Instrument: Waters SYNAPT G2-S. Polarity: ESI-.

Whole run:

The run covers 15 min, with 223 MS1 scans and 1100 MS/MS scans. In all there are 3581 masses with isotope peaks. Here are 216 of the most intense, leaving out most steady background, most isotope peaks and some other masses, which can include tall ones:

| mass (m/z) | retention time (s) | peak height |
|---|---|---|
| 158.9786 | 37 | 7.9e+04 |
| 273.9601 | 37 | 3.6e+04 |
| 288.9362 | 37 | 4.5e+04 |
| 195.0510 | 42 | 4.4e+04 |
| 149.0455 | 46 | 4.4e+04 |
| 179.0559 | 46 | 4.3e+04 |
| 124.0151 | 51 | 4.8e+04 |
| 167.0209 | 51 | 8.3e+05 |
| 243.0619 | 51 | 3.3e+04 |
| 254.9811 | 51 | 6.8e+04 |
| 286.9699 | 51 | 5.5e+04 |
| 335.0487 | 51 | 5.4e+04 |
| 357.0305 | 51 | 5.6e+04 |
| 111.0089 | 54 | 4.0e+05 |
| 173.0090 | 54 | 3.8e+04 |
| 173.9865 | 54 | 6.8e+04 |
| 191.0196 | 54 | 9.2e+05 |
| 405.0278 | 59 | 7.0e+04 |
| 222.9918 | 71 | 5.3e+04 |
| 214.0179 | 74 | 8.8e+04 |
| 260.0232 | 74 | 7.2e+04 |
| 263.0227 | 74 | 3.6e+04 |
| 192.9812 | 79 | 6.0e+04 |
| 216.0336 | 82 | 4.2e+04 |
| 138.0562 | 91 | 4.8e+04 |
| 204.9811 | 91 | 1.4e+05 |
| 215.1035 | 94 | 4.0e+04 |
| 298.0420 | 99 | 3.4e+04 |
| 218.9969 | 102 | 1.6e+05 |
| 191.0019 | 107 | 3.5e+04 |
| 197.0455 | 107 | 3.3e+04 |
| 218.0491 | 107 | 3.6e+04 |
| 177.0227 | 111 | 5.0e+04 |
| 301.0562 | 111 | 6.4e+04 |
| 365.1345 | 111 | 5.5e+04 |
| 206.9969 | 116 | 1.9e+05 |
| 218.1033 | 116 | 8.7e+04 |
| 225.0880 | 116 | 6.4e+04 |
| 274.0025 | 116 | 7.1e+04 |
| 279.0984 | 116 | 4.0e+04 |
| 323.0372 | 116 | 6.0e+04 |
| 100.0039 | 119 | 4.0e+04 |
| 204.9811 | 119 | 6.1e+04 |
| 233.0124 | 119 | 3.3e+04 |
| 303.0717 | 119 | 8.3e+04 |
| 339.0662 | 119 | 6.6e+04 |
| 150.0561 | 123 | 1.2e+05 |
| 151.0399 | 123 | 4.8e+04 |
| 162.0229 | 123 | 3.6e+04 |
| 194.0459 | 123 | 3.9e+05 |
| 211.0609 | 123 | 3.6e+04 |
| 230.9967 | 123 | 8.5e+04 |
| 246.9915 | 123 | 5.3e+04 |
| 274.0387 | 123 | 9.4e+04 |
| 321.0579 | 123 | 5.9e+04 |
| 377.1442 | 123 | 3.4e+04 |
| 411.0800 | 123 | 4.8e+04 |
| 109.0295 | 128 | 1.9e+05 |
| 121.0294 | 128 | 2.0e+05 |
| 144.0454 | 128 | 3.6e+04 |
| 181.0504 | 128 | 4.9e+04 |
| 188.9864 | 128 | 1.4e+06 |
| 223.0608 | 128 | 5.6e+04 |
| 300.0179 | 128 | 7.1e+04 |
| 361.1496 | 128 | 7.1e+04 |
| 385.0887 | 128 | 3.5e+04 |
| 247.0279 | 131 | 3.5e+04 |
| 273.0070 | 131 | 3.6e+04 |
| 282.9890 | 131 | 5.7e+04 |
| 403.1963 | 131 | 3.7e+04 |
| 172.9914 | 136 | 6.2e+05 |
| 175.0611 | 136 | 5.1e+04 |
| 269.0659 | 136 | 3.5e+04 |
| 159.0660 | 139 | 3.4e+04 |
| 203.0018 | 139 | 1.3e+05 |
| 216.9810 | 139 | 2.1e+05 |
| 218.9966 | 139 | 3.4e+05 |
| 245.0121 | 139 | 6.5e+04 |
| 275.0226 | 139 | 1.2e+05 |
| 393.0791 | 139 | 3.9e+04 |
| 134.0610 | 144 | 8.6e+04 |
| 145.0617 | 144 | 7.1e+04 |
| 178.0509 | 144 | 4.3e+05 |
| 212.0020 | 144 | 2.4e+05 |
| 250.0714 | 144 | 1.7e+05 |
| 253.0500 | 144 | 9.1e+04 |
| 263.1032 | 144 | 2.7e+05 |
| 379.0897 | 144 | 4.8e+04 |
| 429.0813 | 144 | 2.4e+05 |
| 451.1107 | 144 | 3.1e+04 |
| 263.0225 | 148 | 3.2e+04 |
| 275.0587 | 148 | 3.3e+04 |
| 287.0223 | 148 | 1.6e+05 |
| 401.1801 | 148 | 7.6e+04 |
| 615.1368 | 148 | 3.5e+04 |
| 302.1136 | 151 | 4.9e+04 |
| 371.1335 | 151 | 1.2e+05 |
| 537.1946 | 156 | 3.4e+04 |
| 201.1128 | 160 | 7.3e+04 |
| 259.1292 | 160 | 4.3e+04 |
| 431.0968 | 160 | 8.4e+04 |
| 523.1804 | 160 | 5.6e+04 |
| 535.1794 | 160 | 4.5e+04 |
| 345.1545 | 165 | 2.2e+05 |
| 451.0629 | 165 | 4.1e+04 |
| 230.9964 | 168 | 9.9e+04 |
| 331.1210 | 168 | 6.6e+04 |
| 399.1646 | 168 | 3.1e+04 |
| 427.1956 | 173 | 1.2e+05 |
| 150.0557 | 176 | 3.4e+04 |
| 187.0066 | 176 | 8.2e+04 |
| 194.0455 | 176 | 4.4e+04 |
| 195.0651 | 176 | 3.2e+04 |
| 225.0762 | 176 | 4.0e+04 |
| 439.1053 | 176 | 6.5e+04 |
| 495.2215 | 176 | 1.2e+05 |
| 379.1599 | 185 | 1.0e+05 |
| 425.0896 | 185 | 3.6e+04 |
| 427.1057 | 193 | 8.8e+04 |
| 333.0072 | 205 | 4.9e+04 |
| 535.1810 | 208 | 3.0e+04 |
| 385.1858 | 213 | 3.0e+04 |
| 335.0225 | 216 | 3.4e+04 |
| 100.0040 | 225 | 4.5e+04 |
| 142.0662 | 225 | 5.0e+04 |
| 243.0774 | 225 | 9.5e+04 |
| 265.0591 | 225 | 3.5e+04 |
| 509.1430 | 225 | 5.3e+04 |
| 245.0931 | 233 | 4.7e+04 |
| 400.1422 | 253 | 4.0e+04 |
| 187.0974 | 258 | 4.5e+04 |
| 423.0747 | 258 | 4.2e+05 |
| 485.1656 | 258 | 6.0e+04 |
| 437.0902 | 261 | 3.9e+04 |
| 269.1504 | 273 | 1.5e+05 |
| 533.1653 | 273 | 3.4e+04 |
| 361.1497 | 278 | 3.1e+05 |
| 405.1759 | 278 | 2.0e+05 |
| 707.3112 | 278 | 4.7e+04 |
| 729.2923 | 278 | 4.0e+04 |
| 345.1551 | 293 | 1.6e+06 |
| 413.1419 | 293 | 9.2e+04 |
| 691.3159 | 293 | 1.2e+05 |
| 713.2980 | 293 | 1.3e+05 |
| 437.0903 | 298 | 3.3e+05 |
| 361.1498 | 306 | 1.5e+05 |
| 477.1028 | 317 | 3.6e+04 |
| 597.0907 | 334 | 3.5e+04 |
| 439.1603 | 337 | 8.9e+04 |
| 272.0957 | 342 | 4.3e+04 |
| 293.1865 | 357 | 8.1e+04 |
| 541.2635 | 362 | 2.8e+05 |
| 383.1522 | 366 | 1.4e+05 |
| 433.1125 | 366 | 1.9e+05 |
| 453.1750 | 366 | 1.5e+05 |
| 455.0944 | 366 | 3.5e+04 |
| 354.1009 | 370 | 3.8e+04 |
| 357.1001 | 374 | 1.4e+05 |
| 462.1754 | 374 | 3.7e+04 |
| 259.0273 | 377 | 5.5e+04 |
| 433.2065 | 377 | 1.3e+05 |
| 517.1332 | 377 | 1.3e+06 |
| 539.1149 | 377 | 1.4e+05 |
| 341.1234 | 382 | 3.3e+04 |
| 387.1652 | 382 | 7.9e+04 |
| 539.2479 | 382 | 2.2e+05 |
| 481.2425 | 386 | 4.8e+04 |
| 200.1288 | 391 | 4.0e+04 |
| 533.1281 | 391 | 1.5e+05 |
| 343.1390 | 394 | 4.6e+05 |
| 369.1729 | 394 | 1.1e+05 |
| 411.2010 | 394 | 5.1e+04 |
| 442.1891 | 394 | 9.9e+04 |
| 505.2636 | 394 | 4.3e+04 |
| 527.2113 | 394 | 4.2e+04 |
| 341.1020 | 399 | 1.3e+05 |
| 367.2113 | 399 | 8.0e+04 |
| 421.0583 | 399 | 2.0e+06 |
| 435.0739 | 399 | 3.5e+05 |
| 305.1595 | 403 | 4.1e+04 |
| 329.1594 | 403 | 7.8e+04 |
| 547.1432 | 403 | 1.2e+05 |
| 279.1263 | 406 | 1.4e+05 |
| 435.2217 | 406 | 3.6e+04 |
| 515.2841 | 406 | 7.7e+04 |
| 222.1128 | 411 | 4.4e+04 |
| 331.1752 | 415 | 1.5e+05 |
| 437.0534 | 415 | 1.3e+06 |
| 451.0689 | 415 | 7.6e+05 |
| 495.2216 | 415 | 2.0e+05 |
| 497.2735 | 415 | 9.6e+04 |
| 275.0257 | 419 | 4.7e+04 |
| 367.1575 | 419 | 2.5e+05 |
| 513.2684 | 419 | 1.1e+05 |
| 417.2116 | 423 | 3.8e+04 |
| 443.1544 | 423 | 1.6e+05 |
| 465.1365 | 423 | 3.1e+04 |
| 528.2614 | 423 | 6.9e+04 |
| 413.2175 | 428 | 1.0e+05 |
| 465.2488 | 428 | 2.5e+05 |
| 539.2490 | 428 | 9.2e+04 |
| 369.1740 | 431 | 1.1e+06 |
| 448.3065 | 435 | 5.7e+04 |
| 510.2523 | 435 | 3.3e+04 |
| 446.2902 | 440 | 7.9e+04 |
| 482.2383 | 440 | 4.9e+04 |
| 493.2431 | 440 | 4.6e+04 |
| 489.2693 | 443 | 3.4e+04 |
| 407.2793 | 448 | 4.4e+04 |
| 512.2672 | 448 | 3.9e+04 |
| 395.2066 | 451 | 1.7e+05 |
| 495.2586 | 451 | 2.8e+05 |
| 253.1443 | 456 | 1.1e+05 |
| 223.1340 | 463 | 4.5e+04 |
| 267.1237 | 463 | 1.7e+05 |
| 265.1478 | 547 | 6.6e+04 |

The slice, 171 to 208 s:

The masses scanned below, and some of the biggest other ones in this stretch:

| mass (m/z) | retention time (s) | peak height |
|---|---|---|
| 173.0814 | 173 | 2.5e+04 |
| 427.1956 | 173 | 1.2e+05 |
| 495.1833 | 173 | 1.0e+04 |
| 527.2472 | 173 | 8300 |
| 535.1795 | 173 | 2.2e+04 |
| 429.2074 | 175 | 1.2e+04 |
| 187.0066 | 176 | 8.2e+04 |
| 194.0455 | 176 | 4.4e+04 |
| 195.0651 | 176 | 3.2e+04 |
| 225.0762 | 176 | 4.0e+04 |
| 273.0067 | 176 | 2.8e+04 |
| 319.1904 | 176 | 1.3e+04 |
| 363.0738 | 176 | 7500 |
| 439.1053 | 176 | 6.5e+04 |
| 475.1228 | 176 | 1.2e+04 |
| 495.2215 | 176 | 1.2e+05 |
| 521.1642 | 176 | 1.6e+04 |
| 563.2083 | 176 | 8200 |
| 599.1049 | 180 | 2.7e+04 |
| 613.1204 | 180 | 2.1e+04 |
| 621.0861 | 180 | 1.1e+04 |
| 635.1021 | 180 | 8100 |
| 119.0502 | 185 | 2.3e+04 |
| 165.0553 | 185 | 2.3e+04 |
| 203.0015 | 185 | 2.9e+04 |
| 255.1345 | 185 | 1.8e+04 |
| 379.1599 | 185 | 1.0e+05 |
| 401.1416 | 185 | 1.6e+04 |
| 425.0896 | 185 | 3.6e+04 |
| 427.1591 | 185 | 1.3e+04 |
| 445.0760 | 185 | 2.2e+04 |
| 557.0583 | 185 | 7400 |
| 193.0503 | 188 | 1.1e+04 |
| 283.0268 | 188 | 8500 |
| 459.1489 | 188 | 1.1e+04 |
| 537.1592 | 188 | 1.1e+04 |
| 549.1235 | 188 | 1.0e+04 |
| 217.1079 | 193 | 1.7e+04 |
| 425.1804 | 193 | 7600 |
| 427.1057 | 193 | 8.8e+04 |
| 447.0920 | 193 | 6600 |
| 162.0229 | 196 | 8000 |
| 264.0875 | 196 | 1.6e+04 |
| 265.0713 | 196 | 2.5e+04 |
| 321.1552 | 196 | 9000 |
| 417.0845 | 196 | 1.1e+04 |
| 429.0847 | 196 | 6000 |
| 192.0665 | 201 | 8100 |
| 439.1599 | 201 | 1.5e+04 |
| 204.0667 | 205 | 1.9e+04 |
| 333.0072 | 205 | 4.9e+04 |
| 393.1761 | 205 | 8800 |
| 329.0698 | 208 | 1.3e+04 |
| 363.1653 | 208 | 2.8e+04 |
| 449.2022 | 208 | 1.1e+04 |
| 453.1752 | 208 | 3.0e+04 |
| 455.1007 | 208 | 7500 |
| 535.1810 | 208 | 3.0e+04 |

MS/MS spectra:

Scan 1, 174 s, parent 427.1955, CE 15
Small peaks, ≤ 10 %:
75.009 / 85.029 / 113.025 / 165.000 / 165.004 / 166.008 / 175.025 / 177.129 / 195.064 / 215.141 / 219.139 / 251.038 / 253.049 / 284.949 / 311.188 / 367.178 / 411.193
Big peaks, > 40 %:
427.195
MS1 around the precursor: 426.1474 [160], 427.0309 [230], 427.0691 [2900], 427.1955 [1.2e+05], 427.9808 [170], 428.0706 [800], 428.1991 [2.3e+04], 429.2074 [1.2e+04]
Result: Best ion formula, uncertain: C21H31O9-. A better scan would help confirm this.
Peak formulas, by exact mass:
m/z 75.009 C2H3O3-
m/z 85.029 C4H5O2-
m/z 113.025 C5H5O3-
m/z 165.004 C4H5O7-
m/z 175.025 C6H7O6-
m/z 177.129 C12H17O-
m/z 219.139 C14H19O2-
m/z 311.188 C17H27O5- (C4H4O4 lost)
m/z 367.178 C19H27O7- (C2H4O2 lost)
m/z 427.195 C21H31O9- (precursor)

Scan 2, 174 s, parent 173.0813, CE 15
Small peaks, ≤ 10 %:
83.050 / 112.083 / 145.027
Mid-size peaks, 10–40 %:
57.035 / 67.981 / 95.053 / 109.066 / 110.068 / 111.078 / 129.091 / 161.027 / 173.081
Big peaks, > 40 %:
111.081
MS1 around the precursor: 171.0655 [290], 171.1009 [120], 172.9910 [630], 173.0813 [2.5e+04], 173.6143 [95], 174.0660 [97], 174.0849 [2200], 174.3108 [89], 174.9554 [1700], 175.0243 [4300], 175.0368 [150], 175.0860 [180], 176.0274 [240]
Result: C8H13O4-; most likely C8H14O4 as [M-H]-. No structure assigned.
Possible structures for C8H14O4 [M-H]- (probability):
0.10 7-hydroxy-8-oxooctanoic acid, O=CC(O)CCCCCC(=O)O
0.04 Suberic acid, O=C(O)CCCCCCC(=O)O
0.03 O=C(O)CCCCCC(=O)CO (in silico)
0.83 not listed
Peak formulas, by exact mass:
m/z 57.035 C3H5O- (C5H8O3 lost)
m/z 83.050 C5H7O- (C3H6O3 lost)
m/z 109.066 C7H9O- (CH2O2 + H2O lost)
m/z 111.081 C7H11O- (CH2O3 lost)
m/z 129.091 C7H13O2- (CO2 lost)
m/z 173.081 C8H13O4- (precursor)

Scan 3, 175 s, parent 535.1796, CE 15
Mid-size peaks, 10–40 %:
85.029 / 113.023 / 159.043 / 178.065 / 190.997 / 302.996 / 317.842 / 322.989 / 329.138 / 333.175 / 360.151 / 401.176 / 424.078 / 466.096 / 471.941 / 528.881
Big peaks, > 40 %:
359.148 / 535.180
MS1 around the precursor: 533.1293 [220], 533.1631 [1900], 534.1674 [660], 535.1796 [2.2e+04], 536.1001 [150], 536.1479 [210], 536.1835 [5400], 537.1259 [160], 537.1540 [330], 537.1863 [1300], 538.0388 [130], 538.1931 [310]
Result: Neutral losses: C6H8O6 to 359.148. No formula scored well. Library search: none.

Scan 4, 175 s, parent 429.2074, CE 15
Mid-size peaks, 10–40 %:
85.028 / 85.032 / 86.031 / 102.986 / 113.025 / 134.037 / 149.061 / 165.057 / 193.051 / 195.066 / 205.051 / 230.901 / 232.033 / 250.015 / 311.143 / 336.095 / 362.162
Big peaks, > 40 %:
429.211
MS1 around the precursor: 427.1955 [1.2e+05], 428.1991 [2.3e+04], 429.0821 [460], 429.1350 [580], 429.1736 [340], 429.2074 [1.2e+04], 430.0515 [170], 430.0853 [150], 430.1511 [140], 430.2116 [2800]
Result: Best ion formula, uncertain: C21H31O9-. What was isolated is the M+2 isotope of that ion.

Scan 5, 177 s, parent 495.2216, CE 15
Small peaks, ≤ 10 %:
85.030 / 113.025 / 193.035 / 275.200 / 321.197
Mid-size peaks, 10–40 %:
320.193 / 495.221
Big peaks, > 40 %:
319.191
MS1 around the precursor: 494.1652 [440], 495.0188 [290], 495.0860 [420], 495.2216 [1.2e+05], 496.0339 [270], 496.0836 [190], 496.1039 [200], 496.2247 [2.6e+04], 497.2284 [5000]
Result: C25H35O10-; most likely C25H36O10 as [M-H]-. No structure assigned.
Peak formulas, by exact mass:
m/z 113.025 C5H5O3-
m/z 319.191 C19H27O4- (C6H8O6 lost)
m/z 495.221 C25H35O10- (precursor)

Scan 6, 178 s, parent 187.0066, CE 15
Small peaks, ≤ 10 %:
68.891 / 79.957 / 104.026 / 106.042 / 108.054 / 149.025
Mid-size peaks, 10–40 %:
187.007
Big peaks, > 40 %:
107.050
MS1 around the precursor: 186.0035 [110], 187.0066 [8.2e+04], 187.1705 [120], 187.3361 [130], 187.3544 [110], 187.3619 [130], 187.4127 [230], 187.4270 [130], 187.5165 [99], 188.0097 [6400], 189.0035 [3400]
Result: Likely p-Cresol sulfate, Cc1ccc(OS(=O)(=O)O)cc1 (C7H8O4S, [M-H]-). Class: Organic sulfuric acids and derivatives.
Possible structures for C7H8O4S [M-H]- (probability):
0.72 p-Cresol sulfate, Cc1ccc(OS(=O)(=O)O)cc1
0.05 o-cresol sulfate, Cc1ccccc1OS(=O)(=O)O
0.23 not listed
Peak formulas, by exact mass:
m/z 107.050 C7H7O- (*Oc1ccc(C)cc1)
m/z 187.007 C7H7O4S- (precursor)

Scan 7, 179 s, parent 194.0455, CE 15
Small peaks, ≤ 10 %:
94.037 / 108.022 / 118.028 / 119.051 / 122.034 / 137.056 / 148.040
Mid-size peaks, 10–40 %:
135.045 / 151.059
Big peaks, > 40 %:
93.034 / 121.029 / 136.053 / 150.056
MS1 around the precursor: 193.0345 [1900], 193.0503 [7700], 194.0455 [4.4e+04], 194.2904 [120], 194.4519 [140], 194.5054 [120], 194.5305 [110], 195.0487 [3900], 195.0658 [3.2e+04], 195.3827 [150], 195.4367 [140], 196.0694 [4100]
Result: The ion is C9H8NO4-. A better scan would help confirm this.
Peak formulas, by exact mass:
m/z 93.034 C6H5O- (C3H3NO3 lost)
m/z 119.051 C8H7O- (CHNO3 lost)
m/z 121.029 C7H5O2- (C2H3NO2 lost)
m/z 135.045 C8H7O2- (CHNO2 lost)
m/z 148.040 C8H6NO2- (CH2O2 lost)
m/z 150.056 C8H8NO2- (CO2 lost)

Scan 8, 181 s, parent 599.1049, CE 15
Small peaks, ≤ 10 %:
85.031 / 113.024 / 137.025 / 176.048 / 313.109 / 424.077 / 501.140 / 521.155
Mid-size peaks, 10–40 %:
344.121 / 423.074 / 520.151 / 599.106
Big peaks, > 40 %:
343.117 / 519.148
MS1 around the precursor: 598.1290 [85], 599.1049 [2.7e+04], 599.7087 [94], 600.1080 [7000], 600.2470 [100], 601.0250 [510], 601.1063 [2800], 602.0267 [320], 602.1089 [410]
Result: Neutral losses: SO3 to 519.148, C6H8O6 to 423.074. No formula scored well. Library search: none.

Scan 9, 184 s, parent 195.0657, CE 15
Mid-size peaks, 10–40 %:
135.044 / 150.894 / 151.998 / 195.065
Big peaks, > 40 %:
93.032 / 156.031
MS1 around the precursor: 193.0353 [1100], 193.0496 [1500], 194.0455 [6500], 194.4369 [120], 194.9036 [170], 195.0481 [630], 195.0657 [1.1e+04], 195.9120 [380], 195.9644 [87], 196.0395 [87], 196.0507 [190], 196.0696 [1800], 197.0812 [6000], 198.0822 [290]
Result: Best ion formula, uncertain: C10H11O4-. Some main peaks are unassigned, so the spectrum may be mixed.

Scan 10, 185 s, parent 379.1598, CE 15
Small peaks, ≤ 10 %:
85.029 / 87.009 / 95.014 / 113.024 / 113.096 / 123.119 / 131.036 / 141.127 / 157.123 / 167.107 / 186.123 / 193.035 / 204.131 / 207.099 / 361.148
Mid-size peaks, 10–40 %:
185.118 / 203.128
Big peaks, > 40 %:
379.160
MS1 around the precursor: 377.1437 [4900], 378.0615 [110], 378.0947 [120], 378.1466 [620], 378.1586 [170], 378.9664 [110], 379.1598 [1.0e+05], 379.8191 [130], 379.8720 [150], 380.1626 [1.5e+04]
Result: C16H27O10-; most likely C16H28O10 as [M-H]-. No structure assigned.
Peak formulas, by exact mass:
m/z 85.029 C4H5O2-
m/z 87.009 C3H3O3-
m/z 95.014 C5H3O2-
m/z 113.024 C5H5O3-
m/z 113.096 C7H13O-
m/z 123.119 C9H15-
m/z 131.036 C5H7O4-
m/z 157.123 C9H17O2-
m/z 167.107 C10H15O2-
m/z 185.118 C10H17O3- (C6H10O7 lost)
m/z 193.035 C6H9O7- (C10H18O3 lost)
m/z 203.128 C10H19O4- (C6H8O6 lost)
m/z 361.148 C16H25O9- (H2O lost)
m/z 379.160 C16H27O10- (precursor)

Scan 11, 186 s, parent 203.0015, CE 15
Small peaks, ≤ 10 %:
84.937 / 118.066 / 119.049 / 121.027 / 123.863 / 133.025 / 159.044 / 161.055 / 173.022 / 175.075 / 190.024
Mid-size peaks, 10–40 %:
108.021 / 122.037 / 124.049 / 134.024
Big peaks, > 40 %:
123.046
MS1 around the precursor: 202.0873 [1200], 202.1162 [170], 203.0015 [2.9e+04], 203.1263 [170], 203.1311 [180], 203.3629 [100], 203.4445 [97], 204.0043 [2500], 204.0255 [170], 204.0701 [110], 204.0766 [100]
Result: Best ion formula, uncertain: C7H7O5S-.
Peak formulas, by exact mass:
m/z 123.046 C7H7O2- (SO3 lost)

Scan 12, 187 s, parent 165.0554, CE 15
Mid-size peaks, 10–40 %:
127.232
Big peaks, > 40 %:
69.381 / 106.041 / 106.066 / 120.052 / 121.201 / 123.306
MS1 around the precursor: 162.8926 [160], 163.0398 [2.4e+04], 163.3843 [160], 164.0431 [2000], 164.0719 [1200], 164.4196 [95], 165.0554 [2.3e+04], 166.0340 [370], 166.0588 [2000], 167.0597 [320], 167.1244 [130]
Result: Best ion formula, uncertain: C9H9O3-. Some main peaks are unassigned, so the spectrum may be mixed.

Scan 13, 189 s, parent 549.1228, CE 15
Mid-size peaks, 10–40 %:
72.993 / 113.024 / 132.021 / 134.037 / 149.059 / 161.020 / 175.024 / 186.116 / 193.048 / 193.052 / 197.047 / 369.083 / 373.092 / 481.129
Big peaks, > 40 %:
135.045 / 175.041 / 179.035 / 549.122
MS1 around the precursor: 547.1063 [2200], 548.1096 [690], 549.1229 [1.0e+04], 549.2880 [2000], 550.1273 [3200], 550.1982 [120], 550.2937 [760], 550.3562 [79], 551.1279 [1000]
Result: Best ion formula, uncertain: C25H25O14-.
Peak formulas, by exact mass:
m/z 72.993 C2HO3-
m/z 113.024 C5H5O3-
m/z 135.045 C8H7O2-
m/z 175.024 C6H7O6-
m/z 175.041 C10H7O3-
m/z 179.035 C9H7O4-
m/z 193.052 C10H9O4-
m/z 197.047 C9H9O5-
m/z 369.083 C16H17O10- (C9H8O4 lost)
m/z 373.092 C19H17O8- (C6H8O6 lost)
m/z 549.122 C25H25O14- (precursor)

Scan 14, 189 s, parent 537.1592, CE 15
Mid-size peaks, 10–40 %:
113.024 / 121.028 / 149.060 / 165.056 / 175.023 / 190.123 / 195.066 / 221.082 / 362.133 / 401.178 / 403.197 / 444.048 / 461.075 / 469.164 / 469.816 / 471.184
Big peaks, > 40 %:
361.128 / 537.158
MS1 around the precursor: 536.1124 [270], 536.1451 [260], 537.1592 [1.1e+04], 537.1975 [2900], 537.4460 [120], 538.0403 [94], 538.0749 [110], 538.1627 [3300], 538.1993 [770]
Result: Best ion formula, uncertain: C25H29O13-.

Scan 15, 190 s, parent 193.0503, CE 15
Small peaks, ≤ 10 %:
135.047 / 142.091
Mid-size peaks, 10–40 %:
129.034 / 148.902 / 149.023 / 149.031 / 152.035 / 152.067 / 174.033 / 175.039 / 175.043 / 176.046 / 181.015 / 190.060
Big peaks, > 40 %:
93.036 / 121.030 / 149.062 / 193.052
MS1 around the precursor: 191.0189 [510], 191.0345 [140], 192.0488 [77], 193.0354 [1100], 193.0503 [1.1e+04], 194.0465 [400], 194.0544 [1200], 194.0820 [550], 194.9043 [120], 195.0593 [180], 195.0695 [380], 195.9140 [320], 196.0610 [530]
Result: The ion is C10H9O4-.

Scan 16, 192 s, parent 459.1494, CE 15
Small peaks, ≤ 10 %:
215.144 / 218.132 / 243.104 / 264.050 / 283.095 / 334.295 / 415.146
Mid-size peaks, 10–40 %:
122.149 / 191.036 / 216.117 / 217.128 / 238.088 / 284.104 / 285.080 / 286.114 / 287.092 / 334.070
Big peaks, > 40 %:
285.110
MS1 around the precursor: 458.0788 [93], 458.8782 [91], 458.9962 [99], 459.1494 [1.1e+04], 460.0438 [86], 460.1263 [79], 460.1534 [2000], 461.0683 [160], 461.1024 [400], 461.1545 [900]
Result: Tentative formulas, best first: C25H23N4O3S-, score 0.10. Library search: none.

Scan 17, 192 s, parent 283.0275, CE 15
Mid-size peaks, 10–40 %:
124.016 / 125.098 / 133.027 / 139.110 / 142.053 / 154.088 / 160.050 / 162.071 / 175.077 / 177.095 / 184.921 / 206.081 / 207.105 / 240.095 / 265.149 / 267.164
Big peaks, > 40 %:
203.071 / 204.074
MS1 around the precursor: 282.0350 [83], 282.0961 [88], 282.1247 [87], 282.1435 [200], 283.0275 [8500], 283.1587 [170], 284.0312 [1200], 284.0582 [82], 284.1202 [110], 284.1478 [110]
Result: Best ion formula, uncertain: C12H11O6S-. A better scan would help confirm this. Some main peaks are unassigned, so the spectrum may be mixed.

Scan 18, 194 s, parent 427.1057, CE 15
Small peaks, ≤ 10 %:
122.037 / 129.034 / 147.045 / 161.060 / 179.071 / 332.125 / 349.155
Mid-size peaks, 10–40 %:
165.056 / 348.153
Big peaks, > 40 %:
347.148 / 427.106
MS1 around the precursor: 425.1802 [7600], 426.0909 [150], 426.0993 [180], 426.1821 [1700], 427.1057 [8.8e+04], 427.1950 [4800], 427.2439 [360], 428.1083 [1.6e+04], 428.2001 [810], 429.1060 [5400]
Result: C19H23O9S-; most likely C19H24O9S as [M-H]-. No structure assigned. Class: Dibenzylbutane lignans.
Possible structures for C19H24O9S [M-H]- (probability):
0.06 COc1cc(CC(CO)C(CO)Cc2ccc(O)c(O)c2)ccc1OS(=O)(=O)O (in silico)
0.04 COc1cc(CC(CO)C(CO)Cc2ccc(O)c(OS(=O)(=O)O)c2)ccc1O (in silico)
0.03 COc1cc(CC(CO)C(CO)Cc2ccc(OS(=O)(=O)O)c(O)c2)ccc1O (in silico)
0.87 not listed
Peak formulas, by exact mass:
m/z 147.045 C9H7O2-
m/z 165.056 C9H9O3-
m/z 179.071 C10H11O3-
m/z 347.148 C19H23O6- (SO3 lost)
m/z 427.106 C19H23O9S- (precursor)

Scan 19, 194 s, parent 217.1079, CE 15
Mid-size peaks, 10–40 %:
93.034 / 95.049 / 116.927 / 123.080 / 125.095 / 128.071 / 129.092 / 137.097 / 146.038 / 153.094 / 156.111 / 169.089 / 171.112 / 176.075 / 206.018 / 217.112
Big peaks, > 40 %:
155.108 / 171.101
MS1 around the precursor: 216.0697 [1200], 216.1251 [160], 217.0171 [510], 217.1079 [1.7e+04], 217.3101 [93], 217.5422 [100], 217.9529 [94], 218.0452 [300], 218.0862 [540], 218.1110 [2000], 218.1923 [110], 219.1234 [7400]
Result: Best ion formula, uncertain: C10H17O5-.

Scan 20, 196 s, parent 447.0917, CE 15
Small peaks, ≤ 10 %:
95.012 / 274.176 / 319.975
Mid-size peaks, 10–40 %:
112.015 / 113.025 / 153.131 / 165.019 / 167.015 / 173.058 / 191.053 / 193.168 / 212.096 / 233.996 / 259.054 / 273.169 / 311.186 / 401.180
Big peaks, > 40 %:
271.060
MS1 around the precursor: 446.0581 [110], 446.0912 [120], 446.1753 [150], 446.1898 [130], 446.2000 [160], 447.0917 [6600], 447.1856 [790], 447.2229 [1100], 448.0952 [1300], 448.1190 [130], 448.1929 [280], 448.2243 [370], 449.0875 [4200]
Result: Neutral losses: C6H8O6 to 271.060. No formula scored well. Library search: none.

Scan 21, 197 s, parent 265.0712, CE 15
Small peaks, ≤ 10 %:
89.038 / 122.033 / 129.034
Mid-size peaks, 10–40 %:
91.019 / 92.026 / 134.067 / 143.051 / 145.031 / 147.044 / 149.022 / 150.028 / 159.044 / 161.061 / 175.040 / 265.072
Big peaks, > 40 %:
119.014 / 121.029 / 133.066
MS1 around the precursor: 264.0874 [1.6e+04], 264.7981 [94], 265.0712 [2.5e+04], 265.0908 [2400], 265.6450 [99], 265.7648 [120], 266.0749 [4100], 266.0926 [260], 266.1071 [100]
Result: The ion is C13H13O6-.
Peak formulas, by exact mass:
m/z 121.029 C7H5O2- (C6H8O4 lost)
m/z 129.034 C9H5O- (C4H8O5 lost)
m/z 133.066 C9H9O- (C4H4O5 lost)
m/z 143.051 C10H7O- (C3H6O5 lost)
m/z 147.044 C9H7O2- (C4H6O4 lost)
m/z 159.044 C10H7O2- (C3H6O4 lost)
m/z 161.061 C10H9O2- (C3H4O4 lost)
m/z 175.040 C10H7O3- (C3H6O3 lost)
m/z 265.072 C13H13O6- (precursor)

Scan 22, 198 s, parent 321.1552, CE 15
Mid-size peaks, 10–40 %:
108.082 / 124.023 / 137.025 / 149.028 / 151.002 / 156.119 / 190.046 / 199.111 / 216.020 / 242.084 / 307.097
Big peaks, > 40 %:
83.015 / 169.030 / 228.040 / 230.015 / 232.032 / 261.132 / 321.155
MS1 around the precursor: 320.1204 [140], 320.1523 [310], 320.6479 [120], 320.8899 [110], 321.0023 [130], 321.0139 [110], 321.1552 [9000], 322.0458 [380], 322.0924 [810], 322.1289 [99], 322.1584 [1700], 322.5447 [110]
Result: Best ion formula, uncertain: C14H25O8-. A better scan would help confirm this. Some main peaks are unassigned, so the spectrum may be mixed.

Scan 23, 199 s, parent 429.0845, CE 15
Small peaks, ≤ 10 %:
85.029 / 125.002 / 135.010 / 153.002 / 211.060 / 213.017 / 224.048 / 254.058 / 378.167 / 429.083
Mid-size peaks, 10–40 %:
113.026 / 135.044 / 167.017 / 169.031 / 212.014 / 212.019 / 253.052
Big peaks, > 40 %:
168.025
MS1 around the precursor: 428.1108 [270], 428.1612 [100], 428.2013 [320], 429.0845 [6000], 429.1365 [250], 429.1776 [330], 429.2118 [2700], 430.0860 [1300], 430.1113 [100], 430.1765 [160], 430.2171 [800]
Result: Neutral losses: C6H8O6 to 253.052. No formula scored well. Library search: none.

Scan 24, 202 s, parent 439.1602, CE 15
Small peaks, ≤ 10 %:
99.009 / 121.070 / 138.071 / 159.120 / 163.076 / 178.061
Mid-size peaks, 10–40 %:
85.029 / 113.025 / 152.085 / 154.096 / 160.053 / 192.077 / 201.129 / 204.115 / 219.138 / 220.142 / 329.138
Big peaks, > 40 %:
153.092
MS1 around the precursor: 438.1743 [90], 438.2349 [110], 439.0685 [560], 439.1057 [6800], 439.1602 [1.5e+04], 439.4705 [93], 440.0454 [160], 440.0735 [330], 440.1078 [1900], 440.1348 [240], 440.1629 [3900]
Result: C21H27O10-; most likely C21H28O10 as [M-H]-. No structure assigned.
Possible structures for C21H28O10 [M-H]- (probability):
0.15 CC(C=CC1(O)C(C)=CC(=O)CC1(C)C)=CC(=O)OC1OC(C(=O)O)C(O)C(O)C1O (in silico)
0.85 not listed
Peak formulas, by exact mass:
m/z 85.029 C4H5O2-
m/z 99.009 C4H3O3-
m/z 113.025 C5H5O3-
m/z 153.092 C9H13O2-
m/z 163.076 C10H11O2-
m/z 201.129 C14H17O-
m/z 219.138 C14H19O2-
m/z 329.138 C19H21O5- (C2H6O5 lost)

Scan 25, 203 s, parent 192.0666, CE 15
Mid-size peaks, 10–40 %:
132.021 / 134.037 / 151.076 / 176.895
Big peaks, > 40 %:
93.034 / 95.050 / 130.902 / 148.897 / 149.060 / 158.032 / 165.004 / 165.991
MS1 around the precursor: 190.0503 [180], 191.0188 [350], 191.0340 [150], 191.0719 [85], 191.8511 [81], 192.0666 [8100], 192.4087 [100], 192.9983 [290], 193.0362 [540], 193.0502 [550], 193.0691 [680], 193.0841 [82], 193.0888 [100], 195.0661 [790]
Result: Best ion formula, uncertain: C10H10NO3-. A better scan would help confirm this. Some main peaks are unassigned, so the spectrum may be mixed.

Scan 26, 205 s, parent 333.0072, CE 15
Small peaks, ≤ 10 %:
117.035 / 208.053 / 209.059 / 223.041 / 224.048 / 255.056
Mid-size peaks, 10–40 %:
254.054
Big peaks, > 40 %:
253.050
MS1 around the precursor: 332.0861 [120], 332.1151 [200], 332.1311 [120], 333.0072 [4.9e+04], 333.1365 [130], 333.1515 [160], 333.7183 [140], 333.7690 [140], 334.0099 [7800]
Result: C15H9O7S-; most likely C15H10O7S as [M-H]-. No structure assigned.
Peak formulas, by exact mass:
m/z 253.050 C15H9O4- (SO3 lost)

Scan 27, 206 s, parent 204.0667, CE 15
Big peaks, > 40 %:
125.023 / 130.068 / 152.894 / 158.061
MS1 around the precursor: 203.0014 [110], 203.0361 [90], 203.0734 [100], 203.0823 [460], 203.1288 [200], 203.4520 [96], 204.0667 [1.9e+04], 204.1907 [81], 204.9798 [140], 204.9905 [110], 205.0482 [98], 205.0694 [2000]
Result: The ion is C11H10NO3-.
Peak formulas, by exact mass:
m/z 125.023 C6H5O3- (C5H5N lost)
m/z 158.061 C10H8NO- (CH2O2 lost)

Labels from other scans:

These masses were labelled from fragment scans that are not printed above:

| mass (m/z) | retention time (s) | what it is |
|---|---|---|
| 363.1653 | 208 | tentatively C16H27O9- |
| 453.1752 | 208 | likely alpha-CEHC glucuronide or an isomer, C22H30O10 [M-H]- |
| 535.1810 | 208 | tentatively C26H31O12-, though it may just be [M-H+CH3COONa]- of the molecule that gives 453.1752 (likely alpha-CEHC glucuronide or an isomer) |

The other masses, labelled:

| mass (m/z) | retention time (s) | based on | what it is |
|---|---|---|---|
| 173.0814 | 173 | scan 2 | probably C8H14O4 [M-H]- |
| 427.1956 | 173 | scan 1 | tentatively C21H31O9- |
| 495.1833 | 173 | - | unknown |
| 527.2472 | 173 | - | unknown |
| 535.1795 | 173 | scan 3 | unknown |
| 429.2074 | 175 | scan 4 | perhaps an isotope peak of C21H31O9- |
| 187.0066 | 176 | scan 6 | likely p-Cresol sulfate, C7H8O4S [M-H]- |
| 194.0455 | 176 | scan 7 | probably C9H8NO4- |
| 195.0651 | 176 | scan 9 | tentatively C10H11O4- (the spectrum may be mixed) |
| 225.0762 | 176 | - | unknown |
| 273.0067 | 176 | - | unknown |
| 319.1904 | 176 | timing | probably an in-source fragment of the molecule that gives 495.2215 (C25H36O10) |
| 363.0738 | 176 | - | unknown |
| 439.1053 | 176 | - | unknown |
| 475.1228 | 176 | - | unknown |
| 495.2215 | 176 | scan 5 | probably C25H36O10 [M-H]- |
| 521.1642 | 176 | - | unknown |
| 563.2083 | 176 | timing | probably [M-H+HCOONa]- of the molecule that gives 495.2215 (C25H36O10) |
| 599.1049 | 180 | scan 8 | unknown |
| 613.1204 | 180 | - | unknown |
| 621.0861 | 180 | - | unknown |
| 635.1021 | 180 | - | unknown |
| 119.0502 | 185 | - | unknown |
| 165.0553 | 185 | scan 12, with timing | C9H9O3-, probably an in-source fragment of the molecule that gives 537.1592 (tentatively C25H29O13-) |
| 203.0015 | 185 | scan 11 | tentatively C7H7O5S- |
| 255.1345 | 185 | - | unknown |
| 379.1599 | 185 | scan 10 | probably C16H28O10 [M-H]- |
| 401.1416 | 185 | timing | probably [M+Na-2H]- of the molecule that gives 379.1599 (C16H28O10) |
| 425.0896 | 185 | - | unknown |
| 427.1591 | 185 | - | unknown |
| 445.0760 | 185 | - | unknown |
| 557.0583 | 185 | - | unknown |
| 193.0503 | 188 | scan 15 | probably C10H9O4- |
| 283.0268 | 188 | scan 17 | tentatively C12H11O6S- (the spectrum may be mixed) |
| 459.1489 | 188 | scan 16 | unknown |
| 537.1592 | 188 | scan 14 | tentatively C25H29O13- |
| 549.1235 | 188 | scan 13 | tentatively C25H25O14- |
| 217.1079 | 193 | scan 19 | tentatively C10H17O5- |
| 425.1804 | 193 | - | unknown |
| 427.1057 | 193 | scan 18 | probably C19H24O9S [M-H]- |
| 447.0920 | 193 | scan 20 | unknown |
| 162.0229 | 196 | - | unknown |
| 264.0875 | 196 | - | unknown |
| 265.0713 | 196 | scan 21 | C13H13O6- |
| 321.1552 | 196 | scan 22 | tentatively C14H25O8- (the spectrum may be mixed) |
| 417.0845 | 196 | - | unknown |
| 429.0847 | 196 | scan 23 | unknown |
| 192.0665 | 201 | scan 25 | tentatively C10H10NO3- (the spectrum may be mixed) |
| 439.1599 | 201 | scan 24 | probably C21H28O10 [M-H]- |
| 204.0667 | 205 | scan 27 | C11H10NO3- |
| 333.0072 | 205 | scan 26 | probably C15H10O7S [M-H]- |
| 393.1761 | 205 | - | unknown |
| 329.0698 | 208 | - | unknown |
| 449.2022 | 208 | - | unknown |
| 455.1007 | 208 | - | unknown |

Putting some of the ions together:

- At 176 s, 3 masses probably come from one molecule, C25H36O10: 495.2215 [M-H]-, 563.2083 [M-H+HCOONa]- and 319.1904 fragment.
- At 185 s, 2 masses probably come from one molecule, C16H28O10: 379.1599 [M-H]- and 401.1416 [M+Na-2H]-.